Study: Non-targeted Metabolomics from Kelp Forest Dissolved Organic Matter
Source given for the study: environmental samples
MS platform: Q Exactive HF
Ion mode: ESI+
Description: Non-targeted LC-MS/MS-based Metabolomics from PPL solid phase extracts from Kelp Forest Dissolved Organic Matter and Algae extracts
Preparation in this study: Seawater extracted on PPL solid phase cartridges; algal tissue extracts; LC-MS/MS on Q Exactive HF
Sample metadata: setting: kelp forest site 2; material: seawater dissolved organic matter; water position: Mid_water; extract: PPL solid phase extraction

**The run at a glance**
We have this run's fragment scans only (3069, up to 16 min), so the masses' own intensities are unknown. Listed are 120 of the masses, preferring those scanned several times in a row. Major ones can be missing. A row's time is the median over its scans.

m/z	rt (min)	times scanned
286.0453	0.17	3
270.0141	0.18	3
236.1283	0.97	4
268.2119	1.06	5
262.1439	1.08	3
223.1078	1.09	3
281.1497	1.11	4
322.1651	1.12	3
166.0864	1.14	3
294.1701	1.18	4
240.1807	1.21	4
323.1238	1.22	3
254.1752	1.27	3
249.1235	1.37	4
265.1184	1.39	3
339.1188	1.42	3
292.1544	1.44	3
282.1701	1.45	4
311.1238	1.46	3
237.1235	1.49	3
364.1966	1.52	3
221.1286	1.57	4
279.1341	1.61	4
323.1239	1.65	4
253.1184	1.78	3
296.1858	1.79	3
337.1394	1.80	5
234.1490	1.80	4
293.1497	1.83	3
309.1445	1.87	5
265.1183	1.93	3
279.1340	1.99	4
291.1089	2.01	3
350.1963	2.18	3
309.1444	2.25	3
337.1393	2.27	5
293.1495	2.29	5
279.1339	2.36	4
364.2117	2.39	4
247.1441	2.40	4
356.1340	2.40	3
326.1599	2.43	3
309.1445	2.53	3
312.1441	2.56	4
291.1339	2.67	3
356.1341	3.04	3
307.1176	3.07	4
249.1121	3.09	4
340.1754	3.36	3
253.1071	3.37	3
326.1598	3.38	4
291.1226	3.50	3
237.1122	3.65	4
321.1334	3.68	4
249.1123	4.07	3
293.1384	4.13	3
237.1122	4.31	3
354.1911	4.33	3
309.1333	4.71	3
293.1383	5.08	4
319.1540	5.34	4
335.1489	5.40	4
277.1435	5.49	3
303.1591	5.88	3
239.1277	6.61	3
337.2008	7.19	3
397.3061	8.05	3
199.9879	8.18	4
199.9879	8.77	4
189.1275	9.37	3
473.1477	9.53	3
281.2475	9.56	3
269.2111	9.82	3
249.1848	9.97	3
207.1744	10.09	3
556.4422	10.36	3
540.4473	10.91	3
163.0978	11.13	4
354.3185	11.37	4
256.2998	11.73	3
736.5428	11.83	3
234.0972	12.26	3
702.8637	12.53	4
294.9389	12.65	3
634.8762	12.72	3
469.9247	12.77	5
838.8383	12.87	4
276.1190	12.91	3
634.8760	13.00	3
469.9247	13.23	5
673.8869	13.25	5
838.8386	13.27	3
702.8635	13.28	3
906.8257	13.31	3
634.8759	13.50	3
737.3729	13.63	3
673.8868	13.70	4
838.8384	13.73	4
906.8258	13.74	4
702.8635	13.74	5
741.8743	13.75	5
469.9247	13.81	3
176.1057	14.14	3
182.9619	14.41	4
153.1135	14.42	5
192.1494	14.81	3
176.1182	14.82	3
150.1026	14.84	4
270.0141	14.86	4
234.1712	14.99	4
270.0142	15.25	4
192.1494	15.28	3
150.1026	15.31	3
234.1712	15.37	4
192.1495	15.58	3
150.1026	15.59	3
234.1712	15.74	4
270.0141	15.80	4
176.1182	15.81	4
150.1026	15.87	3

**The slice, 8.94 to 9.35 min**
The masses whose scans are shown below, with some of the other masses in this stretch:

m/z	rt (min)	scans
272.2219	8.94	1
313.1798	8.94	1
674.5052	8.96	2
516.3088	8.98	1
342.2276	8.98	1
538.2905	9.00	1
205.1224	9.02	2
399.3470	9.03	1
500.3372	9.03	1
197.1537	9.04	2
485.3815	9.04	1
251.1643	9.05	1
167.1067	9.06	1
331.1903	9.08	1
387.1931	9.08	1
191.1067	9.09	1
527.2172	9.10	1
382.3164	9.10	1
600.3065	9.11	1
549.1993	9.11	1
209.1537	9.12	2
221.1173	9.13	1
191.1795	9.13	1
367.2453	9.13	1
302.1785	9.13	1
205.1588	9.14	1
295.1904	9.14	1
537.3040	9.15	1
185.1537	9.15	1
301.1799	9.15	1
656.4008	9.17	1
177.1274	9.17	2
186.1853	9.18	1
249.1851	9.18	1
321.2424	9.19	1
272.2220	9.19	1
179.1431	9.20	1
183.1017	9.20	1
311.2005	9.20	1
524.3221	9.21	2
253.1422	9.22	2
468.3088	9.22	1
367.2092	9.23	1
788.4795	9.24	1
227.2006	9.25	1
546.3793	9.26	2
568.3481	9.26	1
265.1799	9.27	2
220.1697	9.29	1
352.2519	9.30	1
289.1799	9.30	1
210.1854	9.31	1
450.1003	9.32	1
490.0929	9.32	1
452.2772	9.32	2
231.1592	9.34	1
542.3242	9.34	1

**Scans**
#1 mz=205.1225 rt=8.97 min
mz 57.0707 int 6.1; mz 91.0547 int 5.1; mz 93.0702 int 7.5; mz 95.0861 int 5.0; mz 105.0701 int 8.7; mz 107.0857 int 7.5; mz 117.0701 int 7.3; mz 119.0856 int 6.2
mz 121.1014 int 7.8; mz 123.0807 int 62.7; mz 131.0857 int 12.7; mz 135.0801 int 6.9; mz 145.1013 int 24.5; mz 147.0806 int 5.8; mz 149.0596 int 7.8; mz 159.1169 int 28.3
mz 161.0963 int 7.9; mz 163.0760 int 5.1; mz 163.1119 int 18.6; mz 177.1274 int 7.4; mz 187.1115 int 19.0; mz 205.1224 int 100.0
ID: The ion is C13H17O2+.
Peaks:
- 57.0707 = C4H9+
- 91.0547 = C7H7+
- 93.0702 = C7H9+
- 95.0861 = C7H11+
- 105.0701 = C8H9+
- 107.0857 = C8H11+
- 117.0701 = C9H9+
- 119.0856 = C9H11+
- 121.1014 = C9H13+
- 123.0807 = C8H11O+
- 131.0857 = C10H11+
- 135.0801 = C9H11O+
- 145.1013 = C11H13+
- 147.0806 = C10H11O+
- 149.0596 = C9H9O2+
- 159.1169 = C12H15+
- 161.0963 = C11H13O+
- 163.0760 = C10H11O2+
- 163.1119 = C11H15O+
- 177.1274 = C12H17O+
- 187.1115 = C13H15O+
- 205.1224 = C13H17O2+ (precursor)

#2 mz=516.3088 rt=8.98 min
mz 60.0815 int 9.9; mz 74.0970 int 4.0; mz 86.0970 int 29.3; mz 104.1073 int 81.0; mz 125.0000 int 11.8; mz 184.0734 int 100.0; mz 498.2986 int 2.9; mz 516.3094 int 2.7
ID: Level 3: LPC 18:4 | C26H46NO7P | [M+H]+.
Peaks:
- 60.0815 = C3H10N+
- 86.0970 = C5H12N+
- 104.1073 = C5H14NO+
- 125.0000 = C2H6O4P+
- 184.0734 = C5H15NO4P+
- 516.3094 = C26H47NO7P+ (precursor)

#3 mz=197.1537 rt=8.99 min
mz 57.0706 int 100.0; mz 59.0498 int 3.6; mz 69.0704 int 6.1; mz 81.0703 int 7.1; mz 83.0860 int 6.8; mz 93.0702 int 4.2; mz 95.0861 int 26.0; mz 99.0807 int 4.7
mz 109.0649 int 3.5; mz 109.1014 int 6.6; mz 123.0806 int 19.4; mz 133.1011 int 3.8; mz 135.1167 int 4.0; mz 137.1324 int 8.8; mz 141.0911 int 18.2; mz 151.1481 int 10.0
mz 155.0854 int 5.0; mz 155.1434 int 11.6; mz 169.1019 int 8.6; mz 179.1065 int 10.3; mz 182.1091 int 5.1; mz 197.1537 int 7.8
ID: C12H21O2+; most likely C12H20O2 as [M+H]+. No structure assigned.
Peaks:
- 57.0706 = C4H9+
- 69.0704 = C5H9+
- 81.0703 = C6H9+
- 83.0860 = C6H11+
- 93.0702 = C7H9+
- 95.0861 = C7H11+
- 99.0807 = C6H11O+
- 109.1014 = C8H13+
- 123.0806 = C8H11O+
- 135.1167 = C10H15+
- 137.1324 = C10H17+
- 141.0911 = C8H13O2+
- 151.1481 = C11H19+
- 155.1434 = C10H19O+
- 197.1537 = C12H21O2+ (precursor)

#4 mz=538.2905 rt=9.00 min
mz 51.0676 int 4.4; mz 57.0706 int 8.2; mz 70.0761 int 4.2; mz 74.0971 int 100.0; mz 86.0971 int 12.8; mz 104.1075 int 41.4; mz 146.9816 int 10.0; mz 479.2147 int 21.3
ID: Appears at about the same time as scan 2, and the two masses fit one molecule, C26H46NO7P, as [M+H]+ there and [M+Na]+ here. Tentatively the lipid LPC 18:4 (C26H46NO7P, [M+Na]+). Another ion of the same compound would help confirm this.
Peaks:
- 57.0706 = C4H9+
- 74.0971 = C4H12N+
- 86.0971 = C5H12N+
- 104.1075 = C5H14NO+
- 146.9816 = C2H5NaO4P+

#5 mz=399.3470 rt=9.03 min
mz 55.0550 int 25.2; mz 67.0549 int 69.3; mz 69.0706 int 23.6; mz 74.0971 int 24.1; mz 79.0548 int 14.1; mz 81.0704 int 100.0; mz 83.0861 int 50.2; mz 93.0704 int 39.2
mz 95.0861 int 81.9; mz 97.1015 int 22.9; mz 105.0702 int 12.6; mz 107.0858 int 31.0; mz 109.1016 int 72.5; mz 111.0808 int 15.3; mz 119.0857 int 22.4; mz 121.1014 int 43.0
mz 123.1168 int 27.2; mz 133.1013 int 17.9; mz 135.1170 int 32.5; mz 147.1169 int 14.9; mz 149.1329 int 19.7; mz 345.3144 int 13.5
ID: C24H47O4+; most likely C24H46O4 as [M+H]+. No structure assigned.
Candidates for C24H46O4 [M+H]+, with the chance of each:
- Dilauroyl peroxide, CCCCCCCCCCCC(=O)OOC(=O)CCCCCCCCCCC (7%)
- CCCCCCCCCCCCCCCCC(C)(O)CC1(C)OC(=O)CC1O (4%)
- other (89%)
Peaks:
- 55.0550 = C4H7+
- 67.0549 = C5H7+
- 69.0706 = C5H9+
- 79.0548 = C6H7+
- 81.0704 = C6H9+
- 83.0861 = C6H11+
- 93.0704 = C7H9+
- 95.0861 = C7H11+
- 97.1015 = C7H13+
- 105.0702 = C8H9+
- 107.0858 = C8H11+
- 109.1016 = C8H13+
- 111.0808 = C7H11O+
- 119.0857 = C9H11+
- 121.1014 = C9H13+
- 123.1168 = C9H15+
- 133.1013 = C10H13+
- 135.1170 = C10H15+
- 147.1169 = C11H15+
- 149.1329 = C11H17+

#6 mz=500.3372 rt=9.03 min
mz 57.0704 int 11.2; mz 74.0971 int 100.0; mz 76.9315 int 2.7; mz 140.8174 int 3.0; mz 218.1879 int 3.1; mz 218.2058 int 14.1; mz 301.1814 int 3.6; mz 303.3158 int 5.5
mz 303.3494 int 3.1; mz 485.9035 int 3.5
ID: Ion formula probably C30H46NO5+.
Peaks:
- 57.0704 = C4H9+
- 74.0971 = C4H12N+

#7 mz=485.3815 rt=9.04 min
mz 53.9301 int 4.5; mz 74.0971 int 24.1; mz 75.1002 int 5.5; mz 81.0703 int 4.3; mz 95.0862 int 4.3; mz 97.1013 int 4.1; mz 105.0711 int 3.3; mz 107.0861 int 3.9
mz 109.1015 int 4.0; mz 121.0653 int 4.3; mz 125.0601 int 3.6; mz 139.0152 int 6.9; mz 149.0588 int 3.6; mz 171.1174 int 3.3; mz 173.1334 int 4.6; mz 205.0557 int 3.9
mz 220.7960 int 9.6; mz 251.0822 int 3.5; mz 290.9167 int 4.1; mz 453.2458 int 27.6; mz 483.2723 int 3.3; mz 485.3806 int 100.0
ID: Low-mass fragments fit 173.1334 C13H17+, 171.1174 C13H15+, 125.0601 C7H9O2+, 121.0653 C8H9O+, 109.1015 C8H13+, 107.0861 C8H11+, 97.1013 C7H13+, 95.0862 C7H11+, 81.0703 C6H9+, 74.0971 C4H12N+. Formula: undetermined. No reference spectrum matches.

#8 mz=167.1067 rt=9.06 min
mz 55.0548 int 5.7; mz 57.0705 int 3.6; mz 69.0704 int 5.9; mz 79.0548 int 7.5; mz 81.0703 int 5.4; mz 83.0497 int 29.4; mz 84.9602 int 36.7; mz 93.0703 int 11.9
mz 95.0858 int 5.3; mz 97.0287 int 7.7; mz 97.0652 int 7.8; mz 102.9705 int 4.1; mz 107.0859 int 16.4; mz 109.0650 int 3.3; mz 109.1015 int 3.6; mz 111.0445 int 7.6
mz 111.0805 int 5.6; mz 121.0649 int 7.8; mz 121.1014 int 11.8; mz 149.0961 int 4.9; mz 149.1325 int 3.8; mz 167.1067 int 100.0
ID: The ion is C10H15O2+.
Peaks:
- 55.0548 = C4H7+
- 57.0705 = C4H9+
- 69.0704 = C5H9+
- 79.0548 = C6H7+
- 81.0703 = C6H9+
- 83.0497 = C5H7O+
- 93.0703 = C7H9+
- 95.0858 = C7H11+
- 97.0287 = C5H5O2+
- 97.0652 = C6H9O+
- 107.0859 = C8H11+
- 109.0650 = C7H9O+
- 109.1015 = C8H13+
- 111.0445 = C6H7O2+
- 111.0805 = C7H11O+
- 121.0649 = C8H9O+
- 121.1014 = C9H13+
- 149.0961 = C10H13O+
- 167.1067 = C10H15O2+ (precursor)

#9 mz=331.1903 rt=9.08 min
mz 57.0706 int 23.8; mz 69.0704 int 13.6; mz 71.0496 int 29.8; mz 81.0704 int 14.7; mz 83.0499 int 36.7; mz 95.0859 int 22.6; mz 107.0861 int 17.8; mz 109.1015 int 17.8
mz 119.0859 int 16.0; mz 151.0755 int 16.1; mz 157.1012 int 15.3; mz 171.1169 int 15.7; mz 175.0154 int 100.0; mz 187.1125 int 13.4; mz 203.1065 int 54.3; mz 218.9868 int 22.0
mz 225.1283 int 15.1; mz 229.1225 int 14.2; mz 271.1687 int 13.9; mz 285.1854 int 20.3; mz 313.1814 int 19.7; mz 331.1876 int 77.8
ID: Losses from the precursor: H2O to 313.1814, CH2O2 to 285.1854, C2H4O2 to 271.1687. Low-mass fragments fit 171.1169 C13H15+, 157.1012 C12H13+, 119.0859 C9H11+, 109.1015 C8H13+, 107.0861 C8H11+, 95.0859 C7H11+, 83.0499 C5H7O+, 81.0704 C6H9+, 71.0496 C4H7O+, 69.0704 C5H9+. Formula: undetermined. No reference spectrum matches.

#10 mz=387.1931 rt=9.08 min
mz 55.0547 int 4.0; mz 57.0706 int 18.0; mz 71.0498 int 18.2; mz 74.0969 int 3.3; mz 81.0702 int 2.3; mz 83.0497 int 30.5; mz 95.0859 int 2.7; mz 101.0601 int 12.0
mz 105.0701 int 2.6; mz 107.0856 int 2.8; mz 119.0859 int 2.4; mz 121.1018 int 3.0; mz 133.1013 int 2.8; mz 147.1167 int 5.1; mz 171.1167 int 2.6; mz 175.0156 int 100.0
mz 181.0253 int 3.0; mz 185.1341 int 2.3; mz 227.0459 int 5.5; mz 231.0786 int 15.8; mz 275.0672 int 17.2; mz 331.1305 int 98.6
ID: Ion formula probably C21H27N2O5+.
Peaks:
- 57.0706 = C4H9+
- 71.0498 = C4H7O+
- 83.0497 = C5H7O+
- 101.0601 = C5H9O2+
- 147.1167 = C11H15+
- 227.0459 = C12H7N2O3+
- 275.0672 = C13H11N2O5+
- 331.1305 = C17H19N2O5+

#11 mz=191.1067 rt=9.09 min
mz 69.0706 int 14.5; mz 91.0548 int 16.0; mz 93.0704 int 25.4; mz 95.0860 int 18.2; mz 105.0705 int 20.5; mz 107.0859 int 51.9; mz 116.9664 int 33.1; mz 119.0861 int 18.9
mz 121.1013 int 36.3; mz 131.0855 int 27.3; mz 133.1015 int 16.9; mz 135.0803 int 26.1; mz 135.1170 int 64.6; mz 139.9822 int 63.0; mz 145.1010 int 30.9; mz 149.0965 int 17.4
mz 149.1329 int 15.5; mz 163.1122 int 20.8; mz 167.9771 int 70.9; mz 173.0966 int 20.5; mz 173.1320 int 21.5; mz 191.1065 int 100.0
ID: The ion is C12H15O2+.
Peaks:
- 69.0706 = C5H9+
- 91.0548 = C7H7+
- 93.0704 = C7H9+
- 95.0860 = C7H11+
- 105.0705 = C8H9+
- 107.0859 = C8H11+
- 119.0861 = C9H11+
- 121.1013 = C9H13+
- 131.0855 = C10H11+
- 133.1015 = C10H13+
- 135.0803 = C9H11O+
- 135.1170 = C10H15+
- 145.1010 = C11H13+
- 149.0965 = C10H13O+
- 163.1122 = C11H15O+
- 173.0966 = C12H13O+
- 191.1065 = C12H15O2+ (precursor)

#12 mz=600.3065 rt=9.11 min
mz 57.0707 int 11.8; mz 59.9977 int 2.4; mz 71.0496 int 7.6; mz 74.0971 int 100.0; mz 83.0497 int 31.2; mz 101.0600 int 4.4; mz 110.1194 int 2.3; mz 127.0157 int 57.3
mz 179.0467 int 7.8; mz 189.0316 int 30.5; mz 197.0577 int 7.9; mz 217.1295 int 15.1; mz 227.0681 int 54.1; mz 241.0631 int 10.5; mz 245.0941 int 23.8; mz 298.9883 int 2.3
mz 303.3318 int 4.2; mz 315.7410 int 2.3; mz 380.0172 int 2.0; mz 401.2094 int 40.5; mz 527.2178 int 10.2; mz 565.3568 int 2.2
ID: Low-mass fragments fit 83.0497 C5H7O+, 74.0971 C4H12N+, 71.0496 C4H7O+. Ranked ion formulas (unconfirmed): C31H48NNaO7P+ 0.11. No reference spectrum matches.

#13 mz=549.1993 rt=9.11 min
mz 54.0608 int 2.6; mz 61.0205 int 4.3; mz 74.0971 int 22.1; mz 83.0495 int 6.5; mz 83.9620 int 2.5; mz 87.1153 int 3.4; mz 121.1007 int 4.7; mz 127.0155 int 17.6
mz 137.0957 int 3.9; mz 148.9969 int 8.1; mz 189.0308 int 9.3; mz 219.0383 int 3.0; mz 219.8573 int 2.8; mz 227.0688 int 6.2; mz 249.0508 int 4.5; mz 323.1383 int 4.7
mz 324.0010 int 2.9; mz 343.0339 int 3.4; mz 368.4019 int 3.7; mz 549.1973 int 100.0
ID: C22H40NaO10P2+; most likely C22H40O10P2 as [M+Na]+. No structure assigned. Another ion of the same compound would help confirm this.
Peaks:
- 83.0495 = C5H7O+
- 121.1007 = C9H13+
- 137.0957 = C9H13O+
- 148.9969 = C2H7NaO4P+
- 249.0508 = C7H15NaO6P+
- 549.1973 = C22H40NaO10P2+ (precursor)

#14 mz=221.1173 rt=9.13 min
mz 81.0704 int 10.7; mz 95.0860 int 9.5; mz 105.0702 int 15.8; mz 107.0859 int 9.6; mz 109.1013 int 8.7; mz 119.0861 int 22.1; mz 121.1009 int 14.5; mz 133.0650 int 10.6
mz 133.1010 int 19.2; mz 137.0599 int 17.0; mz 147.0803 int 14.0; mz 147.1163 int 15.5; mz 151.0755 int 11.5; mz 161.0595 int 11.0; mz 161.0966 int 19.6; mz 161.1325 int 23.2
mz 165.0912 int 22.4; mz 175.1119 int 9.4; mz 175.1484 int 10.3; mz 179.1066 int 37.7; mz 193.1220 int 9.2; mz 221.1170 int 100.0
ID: The ion is C13H17O3+.
Peaks:
- 81.0704 = C6H9+
- 95.0860 = C7H11+
- 105.0702 = C8H9+
- 107.0859 = C8H11+
- 109.1013 = C8H13+
- 119.0861 = C9H11+
- 121.1009 = C9H13+
- 133.0650 = C9H9O+
- 133.1010 = C10H13+
- 137.0599 = C8H9O2+
- 147.0803 = C10H11O+
- 147.1163 = C11H15+
- 151.0755 = C9H11O2+
- 161.0595 = C10H9O2+
- 161.0966 = C11H13O+
- 165.0912 = C10H13O2+
- 175.1119 = C12H15O+
- 179.1066 = C11H15O2+
- 193.1220 = C12H17O2+
- 221.1170 = C13H17O3+ (precursor)

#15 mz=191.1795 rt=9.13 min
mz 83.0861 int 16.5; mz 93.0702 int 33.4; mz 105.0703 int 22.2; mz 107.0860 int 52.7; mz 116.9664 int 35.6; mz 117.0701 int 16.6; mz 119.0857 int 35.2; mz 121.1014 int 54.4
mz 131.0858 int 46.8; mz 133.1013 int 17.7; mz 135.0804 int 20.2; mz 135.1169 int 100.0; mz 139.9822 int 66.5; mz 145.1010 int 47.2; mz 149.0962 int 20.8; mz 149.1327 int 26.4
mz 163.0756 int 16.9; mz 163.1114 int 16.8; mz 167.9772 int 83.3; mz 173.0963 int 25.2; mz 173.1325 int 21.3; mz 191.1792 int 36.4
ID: The ion is C14H23+.

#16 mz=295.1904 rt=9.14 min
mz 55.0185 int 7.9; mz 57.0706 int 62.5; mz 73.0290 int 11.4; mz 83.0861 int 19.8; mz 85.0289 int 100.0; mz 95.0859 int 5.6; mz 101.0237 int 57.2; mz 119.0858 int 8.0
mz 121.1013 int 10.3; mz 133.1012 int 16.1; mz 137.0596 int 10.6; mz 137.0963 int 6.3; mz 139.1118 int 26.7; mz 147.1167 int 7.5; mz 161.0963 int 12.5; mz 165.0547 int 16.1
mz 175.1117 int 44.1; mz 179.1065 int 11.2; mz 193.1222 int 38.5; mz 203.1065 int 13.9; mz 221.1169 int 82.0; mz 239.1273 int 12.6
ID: C17H27O4+; most likely C17H26O4 as [M+H]+. No structure assigned.
Peaks:
- 55.0185 = C3H3O+
- 57.0706 = C4H9+
- 73.0290 = C3H5O2+
- 83.0861 = C6H11+
- 85.0289 = C4H5O2+
- 95.0859 = C7H11+
- 101.0237 = C4H5O3+
- 119.0858 = C9H11+
- 121.1013 = C9H13+
- 133.1012 = C10H13+
- 137.0596 = C8H9O2+
- 137.0963 = C9H13O+
- 139.1118 = C9H15O+
- 147.1167 = C11H15+
- 161.0963 = C11H13O+
- 165.0547 = C9H9O3+
- 175.1117 = C12H15O+
- 179.1065 = C11H15O2+
- 193.1222 = C12H17O2+
- 221.1169 = C13H17O3+

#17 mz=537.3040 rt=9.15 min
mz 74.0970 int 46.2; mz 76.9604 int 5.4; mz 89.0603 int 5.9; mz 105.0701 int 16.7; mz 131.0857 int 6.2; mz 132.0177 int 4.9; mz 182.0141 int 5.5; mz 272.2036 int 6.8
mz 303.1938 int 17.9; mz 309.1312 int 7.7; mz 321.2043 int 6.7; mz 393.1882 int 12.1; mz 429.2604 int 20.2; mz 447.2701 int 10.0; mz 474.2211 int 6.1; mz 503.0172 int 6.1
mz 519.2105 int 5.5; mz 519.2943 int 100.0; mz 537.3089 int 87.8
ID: Losses from the precursor: H2O to 519.2943. Low-mass fragments fit 131.0857 C10H11+, 105.0701 C8H9+, 89.0603 C4H9O2+, 74.0970 C4H12N+. Formula: undetermined. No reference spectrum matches.

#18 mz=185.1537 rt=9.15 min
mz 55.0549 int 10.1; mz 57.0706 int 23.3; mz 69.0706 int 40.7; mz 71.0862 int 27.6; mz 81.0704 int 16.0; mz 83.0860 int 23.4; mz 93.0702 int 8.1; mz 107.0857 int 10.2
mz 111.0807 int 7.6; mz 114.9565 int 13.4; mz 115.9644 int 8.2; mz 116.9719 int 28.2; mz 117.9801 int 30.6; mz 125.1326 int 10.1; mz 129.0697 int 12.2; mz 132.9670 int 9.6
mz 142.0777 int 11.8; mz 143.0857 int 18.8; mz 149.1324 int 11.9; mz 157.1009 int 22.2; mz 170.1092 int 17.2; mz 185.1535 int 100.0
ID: C11H21O2+; most likely C11H20O2 as [M+H]+. No structure assigned.
Peaks:
- 55.0549 = C4H7+
- 57.0706 = C4H9+
- 69.0706 = C5H9+
- 71.0862 = C5H11+
- 81.0704 = C6H9+
- 83.0860 = C6H11+
- 93.0702 = C7H9+
- 107.0857 = C8H11+
- 111.0807 = C7H11O+
- 125.1326 = C9H17+
- 149.1324 = C11H17+
- 185.1535 = C11H21O2+ (precursor)

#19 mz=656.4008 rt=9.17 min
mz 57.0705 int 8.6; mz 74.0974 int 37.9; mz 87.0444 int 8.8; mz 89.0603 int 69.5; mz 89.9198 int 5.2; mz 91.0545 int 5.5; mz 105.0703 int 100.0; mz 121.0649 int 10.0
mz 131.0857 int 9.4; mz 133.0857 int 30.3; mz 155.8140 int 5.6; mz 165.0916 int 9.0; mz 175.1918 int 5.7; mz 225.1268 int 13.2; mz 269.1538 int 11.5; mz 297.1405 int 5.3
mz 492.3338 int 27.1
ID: Ion formula probably C34H58NO11+.
Peaks:
- 57.0705 = C4H9+
- 87.0444 = C4H7O2+
- 89.0603 = C4H9O2+
- 91.0545 = C7H7+
- 105.0703 = C8H9+
- 121.0649 = C8H9O+
- 131.0857 = C10H11+
- 133.0857 = C6H13O3+
- 165.0916 = C10H13O2+
- 269.1538 = C18H21O2+
- 492.3338 = C28H46NO6+

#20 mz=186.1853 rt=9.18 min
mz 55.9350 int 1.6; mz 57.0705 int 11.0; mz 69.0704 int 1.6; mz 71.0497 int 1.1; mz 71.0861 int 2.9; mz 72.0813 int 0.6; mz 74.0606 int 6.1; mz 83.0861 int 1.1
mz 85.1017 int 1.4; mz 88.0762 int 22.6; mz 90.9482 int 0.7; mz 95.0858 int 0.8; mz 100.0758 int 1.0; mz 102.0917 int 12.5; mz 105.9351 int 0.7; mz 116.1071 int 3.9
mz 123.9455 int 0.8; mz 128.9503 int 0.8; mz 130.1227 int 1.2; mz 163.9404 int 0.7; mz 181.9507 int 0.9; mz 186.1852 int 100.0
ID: Likely undecanamide, CCCCCCCCCCC(N)=O or a close isomer (C11H23NO, [M+H]+). Likely class: Fatty Acyls.
Peaks:
- 57.0705 = C4H9+
- 69.0704 = C5H9+
- 71.0497 = C4H7O+
- 71.0861 = C5H11+
- 74.0606 = C3H8NO+
- 83.0861 = C6H11+
- 85.1017 = C6H13+
- 88.0762 = C4H10NO+
- 100.0758 = C5H10NO+
- 102.0917 = C5H12NO+
- 116.1071 = C6H14NO+
- 130.1227 = C7H16NO+
- 186.1852 = C11H24NO+ (precursor)

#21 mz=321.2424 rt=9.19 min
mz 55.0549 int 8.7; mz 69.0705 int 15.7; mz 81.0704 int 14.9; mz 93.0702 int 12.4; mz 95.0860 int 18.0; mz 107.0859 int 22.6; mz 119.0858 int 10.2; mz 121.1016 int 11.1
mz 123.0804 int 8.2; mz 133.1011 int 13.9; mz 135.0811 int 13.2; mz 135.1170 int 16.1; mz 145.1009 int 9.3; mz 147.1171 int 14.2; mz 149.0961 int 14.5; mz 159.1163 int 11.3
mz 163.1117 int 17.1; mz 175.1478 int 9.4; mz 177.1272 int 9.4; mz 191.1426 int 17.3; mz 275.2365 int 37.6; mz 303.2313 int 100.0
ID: The ion is C20H33O3+.
Peaks:
- 55.0549 = C4H7+
- 69.0705 = C5H9+
- 81.0704 = C6H9+
- 93.0702 = C7H9+
- 95.0860 = C7H11+
- 107.0859 = C8H11+
- 119.0858 = C9H11+
- 121.1016 = C9H13+
- 123.0804 = C8H11O+
- 133.1011 = C10H13+
- 135.0811 = C9H11O+
- 135.1170 = C10H15+
- 145.1009 = C11H13+
- 147.1171 = C11H15+
- 149.0961 = C10H13O+
- 159.1163 = C12H15+
- 163.1117 = C11H15O+
- 175.1478 = C13H19+
- 177.1272 = C12H17O+
- 191.1426 = C13H19O+

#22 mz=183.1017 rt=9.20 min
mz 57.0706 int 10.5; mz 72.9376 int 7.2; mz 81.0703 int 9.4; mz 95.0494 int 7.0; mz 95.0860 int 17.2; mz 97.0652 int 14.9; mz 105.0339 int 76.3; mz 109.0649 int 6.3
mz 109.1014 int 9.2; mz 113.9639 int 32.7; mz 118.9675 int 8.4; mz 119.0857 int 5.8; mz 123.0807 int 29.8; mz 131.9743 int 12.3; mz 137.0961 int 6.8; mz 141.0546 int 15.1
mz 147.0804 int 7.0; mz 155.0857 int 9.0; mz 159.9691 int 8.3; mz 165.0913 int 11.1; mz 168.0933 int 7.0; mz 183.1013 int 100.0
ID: C10H15O3+; most likely C10H14O3 as [M+H]+. No structure assigned.
Peaks:
- 57.0706 = C4H9+
- 81.0703 = C6H9+
- 95.0494 = C6H7O+
- 95.0860 = C7H11+
- 97.0652 = C6H9O+
- 105.0339 = C7H5O+
- 109.0649 = C7H9O+
- 109.1014 = C8H13+
- 119.0857 = C9H11+
- 123.0807 = C8H11O+
- 137.0961 = C9H13O+
- 141.0546 = C7H9O3+
- 147.0804 = C10H11O+
- 165.0913 = C10H13O2+
- 183.1013 = C10H15O3+ (precursor)

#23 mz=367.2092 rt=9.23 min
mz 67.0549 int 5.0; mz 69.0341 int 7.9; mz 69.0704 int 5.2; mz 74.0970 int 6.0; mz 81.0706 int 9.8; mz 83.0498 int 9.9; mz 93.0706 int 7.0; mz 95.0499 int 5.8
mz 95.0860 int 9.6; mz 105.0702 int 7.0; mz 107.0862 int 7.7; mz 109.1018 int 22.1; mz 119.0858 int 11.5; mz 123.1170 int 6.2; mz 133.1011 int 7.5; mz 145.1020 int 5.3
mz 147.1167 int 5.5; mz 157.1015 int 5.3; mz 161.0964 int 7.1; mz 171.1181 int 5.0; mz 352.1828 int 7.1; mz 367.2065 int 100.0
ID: Low-mass fragments fit 157.1015 C12H13+, 145.1020 C11H13+, 133.1011 C10H13+, 123.1170 C9H15+, 119.0858 C9H11+, 109.1018 C8H13+, 107.0862 C8H11+, 105.0702 C8H9+, 95.0860 C7H11+, 95.0499 C6H7O+, 93.0706 C7H9+, 83.0498 C5H7O+, 74.0970 C4H12N+, 69.0704 C5H9+, 69.0341 C4H5O+. Formula: undetermined. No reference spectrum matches.

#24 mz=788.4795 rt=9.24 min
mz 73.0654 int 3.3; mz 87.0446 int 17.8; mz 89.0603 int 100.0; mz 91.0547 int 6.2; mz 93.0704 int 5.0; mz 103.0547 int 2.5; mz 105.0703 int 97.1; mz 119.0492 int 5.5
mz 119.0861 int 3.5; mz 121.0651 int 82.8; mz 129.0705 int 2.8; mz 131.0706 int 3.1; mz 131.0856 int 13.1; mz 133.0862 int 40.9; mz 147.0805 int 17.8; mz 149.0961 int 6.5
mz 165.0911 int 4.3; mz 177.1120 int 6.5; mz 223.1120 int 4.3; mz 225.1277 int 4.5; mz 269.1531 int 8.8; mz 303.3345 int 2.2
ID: C40H70NO14+; most likely C40H66O14 as [M+NH4]+. No structure assigned.
Peaks:
- 87.0446 = C4H7O2+
- 89.0603 = C4H9O2+
- 91.0547 = C7H7+
- 93.0704 = C7H9+
- 105.0703 = C8H9+
- 119.0492 = C8H7O+
- 121.0651 = C8H9O+
- 131.0856 = C10H11+
- 133.0862 = C6H13O3+
- 147.0805 = C10H11O+
- 149.0961 = C10H13O+
- 165.0911 = C10H13O2+
- 177.1120 = C8H17O4+
- 223.1120 = C16H15O+
- 225.1277 = C16H17O+

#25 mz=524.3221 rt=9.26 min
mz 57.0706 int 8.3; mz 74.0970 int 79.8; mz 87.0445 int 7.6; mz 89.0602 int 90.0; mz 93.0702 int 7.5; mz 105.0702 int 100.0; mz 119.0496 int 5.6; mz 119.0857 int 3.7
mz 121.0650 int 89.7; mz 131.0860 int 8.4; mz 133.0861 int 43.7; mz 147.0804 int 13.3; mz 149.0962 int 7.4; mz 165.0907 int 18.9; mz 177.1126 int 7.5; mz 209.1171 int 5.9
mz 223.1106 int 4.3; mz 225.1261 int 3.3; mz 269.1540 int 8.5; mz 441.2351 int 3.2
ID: Ion formula probably C28H46NO8+.
Peaks:
- 57.0706 = C4H9+
- 87.0445 = C4H7O2+
- 93.0702 = C7H9+
- 105.0702 = C8H9+
- 119.0496 = C8H7O+
- 121.0650 = C8H9O+
- 131.0860 = C10H11+
- 147.0804 = C10H11O+
- 149.0962 = C10H13O+
- 165.0907 = C10H13O2+
- 209.1171 = C12H17O3+
- 269.1540 = C18H21O2+

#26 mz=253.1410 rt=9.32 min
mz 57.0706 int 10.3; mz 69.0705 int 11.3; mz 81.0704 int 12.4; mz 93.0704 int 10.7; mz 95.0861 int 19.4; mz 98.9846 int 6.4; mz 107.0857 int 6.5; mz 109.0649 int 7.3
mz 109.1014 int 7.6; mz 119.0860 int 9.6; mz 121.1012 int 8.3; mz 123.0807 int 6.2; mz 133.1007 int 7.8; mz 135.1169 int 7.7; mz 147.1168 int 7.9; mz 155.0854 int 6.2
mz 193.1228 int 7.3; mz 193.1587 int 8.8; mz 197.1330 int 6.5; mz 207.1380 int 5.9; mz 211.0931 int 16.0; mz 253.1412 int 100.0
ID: Ion formula probably C12H22NaO4+. Another ion of the same compound would help confirm this.
Peaks:
- 57.0706 = C4H9+
- 69.0705 = C5H9+
- 81.0704 = C6H9+
- 93.0704 = C7H9+
- 95.0861 = C7H11+
- 107.0857 = C8H11+
- 109.0649 = C7H9O+
- 109.1014 = C8H13+
- 119.0860 = C9H11+
- 121.1012 = C9H13+
- 123.0807 = C8H11O+
- 133.1007 = C10H13+
- 135.1169 = C10H15+
- 147.1168 = C11H15+
- 193.1228 = C12H17O2+
- 253.1412 = C12H22NaO4+ (precursor)

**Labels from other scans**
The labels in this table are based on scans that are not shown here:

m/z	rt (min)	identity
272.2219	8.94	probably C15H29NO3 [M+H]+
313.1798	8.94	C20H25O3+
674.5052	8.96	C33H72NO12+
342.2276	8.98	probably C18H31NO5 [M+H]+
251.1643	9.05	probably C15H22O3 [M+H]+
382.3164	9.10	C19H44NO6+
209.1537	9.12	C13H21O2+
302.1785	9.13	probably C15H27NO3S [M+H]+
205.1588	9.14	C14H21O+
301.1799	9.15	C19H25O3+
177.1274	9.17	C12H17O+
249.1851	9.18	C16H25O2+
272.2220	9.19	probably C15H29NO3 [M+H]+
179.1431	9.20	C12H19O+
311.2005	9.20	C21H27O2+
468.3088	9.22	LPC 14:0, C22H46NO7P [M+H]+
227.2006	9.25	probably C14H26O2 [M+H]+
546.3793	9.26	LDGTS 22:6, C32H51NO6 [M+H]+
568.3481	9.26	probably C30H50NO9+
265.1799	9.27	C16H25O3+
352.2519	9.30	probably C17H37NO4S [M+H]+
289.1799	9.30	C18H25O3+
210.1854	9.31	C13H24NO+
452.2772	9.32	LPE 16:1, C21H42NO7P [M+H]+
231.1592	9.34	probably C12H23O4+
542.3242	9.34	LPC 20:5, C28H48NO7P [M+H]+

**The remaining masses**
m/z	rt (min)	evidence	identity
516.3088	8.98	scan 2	LPC 18:4, C26H46NO7P [M+H]+
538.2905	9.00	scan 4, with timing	probably [M+Na]+ of the molecule that gives 516.3088 (LPC 18:4)
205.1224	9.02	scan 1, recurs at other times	C13H17O2+ (perhaps background, or a peak's tail)
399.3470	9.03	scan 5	probably C24H46O4 [M+H]+
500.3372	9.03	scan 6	tentatively C30H46NO5+
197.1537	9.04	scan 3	probably C12H20O2 [M+H]+
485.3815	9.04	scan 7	unknown
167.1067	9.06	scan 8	C10H15O2+
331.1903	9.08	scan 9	unknown
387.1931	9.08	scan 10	tentatively C21H27N2O5+
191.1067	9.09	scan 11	C12H15O2+
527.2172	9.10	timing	probably [M+H]+ of the molecule that gives 549.1993 (C22H40O10P2)
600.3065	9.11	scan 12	unknown
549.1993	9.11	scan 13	probably C22H40O10P2 [M+Na]+
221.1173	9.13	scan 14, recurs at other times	C13H17O3+ (perhaps background, or a peak's tail)
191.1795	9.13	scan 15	probably C14H23+
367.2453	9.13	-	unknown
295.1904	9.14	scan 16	probably C17H26O4 [M+H]+
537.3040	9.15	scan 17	unknown
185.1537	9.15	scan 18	probably C11H20O2 [M+H]+
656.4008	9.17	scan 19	tentatively C34H58NO11+
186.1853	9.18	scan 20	likely undecanamide or an isomer, C11H23NO [M+H]+
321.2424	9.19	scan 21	C20H33O3+
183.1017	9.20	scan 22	probably C10H14O3 [M+H]+
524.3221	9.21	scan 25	tentatively C28H46NO8+
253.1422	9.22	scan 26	tentatively C12H22NaO4+
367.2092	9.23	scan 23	unknown
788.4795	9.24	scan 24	probably C40H66O14 [M+NH4]+
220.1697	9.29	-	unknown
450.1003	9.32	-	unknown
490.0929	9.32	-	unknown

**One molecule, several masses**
- At 8.98 min, 2 masses probably come from one molecule, LPC 18:4 (C26H46NO7P): 516.3088 [M+H]+ and 538.2905 [M+Na]+.
- At 9.11 min, 2 masses probably come from one molecule, C22H40O10P2: 549.1993 [M+Na]+ and 527.2172 [M+H]+.